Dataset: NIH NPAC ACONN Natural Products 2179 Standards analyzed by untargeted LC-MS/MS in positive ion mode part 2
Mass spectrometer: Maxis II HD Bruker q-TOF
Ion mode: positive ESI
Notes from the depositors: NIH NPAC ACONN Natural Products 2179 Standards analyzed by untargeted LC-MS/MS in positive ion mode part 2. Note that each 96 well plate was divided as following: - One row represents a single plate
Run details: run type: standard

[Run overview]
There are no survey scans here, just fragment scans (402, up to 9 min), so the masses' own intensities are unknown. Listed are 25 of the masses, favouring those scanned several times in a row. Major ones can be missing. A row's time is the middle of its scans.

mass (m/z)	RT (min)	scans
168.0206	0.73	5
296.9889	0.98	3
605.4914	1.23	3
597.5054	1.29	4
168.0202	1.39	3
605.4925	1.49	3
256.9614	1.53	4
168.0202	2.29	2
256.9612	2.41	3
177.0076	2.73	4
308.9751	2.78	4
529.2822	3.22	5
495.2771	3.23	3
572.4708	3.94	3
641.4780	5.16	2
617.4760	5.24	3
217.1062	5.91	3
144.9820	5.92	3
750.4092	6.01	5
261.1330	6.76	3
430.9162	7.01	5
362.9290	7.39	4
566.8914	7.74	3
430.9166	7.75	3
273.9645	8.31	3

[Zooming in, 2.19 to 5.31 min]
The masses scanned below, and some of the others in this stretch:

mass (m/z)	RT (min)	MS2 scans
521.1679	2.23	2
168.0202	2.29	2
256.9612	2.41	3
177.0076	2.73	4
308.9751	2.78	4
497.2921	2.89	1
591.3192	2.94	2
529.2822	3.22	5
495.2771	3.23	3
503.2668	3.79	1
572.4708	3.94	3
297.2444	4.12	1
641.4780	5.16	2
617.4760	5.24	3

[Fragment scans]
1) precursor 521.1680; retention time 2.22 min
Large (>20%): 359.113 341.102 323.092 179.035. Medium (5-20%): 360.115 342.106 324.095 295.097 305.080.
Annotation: Ion C25H29O12+, likely [M+H]+ of C25H28O12; structure open. Estimated probability 0.92.

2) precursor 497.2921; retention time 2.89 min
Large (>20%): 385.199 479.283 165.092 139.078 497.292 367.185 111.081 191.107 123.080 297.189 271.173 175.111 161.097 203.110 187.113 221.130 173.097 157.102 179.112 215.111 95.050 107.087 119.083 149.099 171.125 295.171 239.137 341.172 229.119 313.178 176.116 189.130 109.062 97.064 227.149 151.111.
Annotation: Ion formula C30H41O6+; adduct and structure open. Estimated probability 0.94.
Ranked candidates for C30H42O7 [M+H-H2O]+: 0.35 Cucurbitacin I, CC(C)(O)C=CC(=O)C(C)(O)C1C(O)CC2(C)C3CC=C4C(C=C(O)C(=O)C4(C)C)C3(C)C(=O)CC12C; 0.65 other

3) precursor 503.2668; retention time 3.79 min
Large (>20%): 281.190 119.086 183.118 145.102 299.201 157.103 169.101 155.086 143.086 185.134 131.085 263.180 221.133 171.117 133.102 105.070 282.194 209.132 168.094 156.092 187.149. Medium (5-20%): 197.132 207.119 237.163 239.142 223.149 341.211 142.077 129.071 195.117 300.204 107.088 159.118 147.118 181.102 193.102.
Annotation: Ion formula C28H39O8+; adduct and structure open. Estimated probability 0.98. Likely class: Prenol lipids.

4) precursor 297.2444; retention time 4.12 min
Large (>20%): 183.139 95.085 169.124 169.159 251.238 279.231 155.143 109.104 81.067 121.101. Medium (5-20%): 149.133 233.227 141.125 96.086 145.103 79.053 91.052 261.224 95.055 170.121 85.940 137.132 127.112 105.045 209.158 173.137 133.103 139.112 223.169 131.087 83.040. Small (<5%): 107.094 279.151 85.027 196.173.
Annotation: Ion formula C18H33O3+; adduct and structure open. Estimated probability 1.00.

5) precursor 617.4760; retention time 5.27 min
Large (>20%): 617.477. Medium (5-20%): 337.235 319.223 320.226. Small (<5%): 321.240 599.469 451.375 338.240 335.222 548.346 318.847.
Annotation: Ion C36H66NaO6+, likely [M+Na]+ of C36H66O6; structure open. Estimated probability 0.92.

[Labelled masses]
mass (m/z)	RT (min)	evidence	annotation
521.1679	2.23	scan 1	probably C25H28O12 [M+H]+
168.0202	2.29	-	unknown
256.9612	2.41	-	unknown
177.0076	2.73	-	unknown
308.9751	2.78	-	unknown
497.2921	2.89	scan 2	C30H41O6+
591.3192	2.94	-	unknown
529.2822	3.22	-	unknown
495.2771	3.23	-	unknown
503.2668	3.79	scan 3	C28H39O8+
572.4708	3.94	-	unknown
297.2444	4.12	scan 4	C18H33O3+
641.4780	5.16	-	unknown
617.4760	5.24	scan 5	probably C36H66O6 [M+Na]+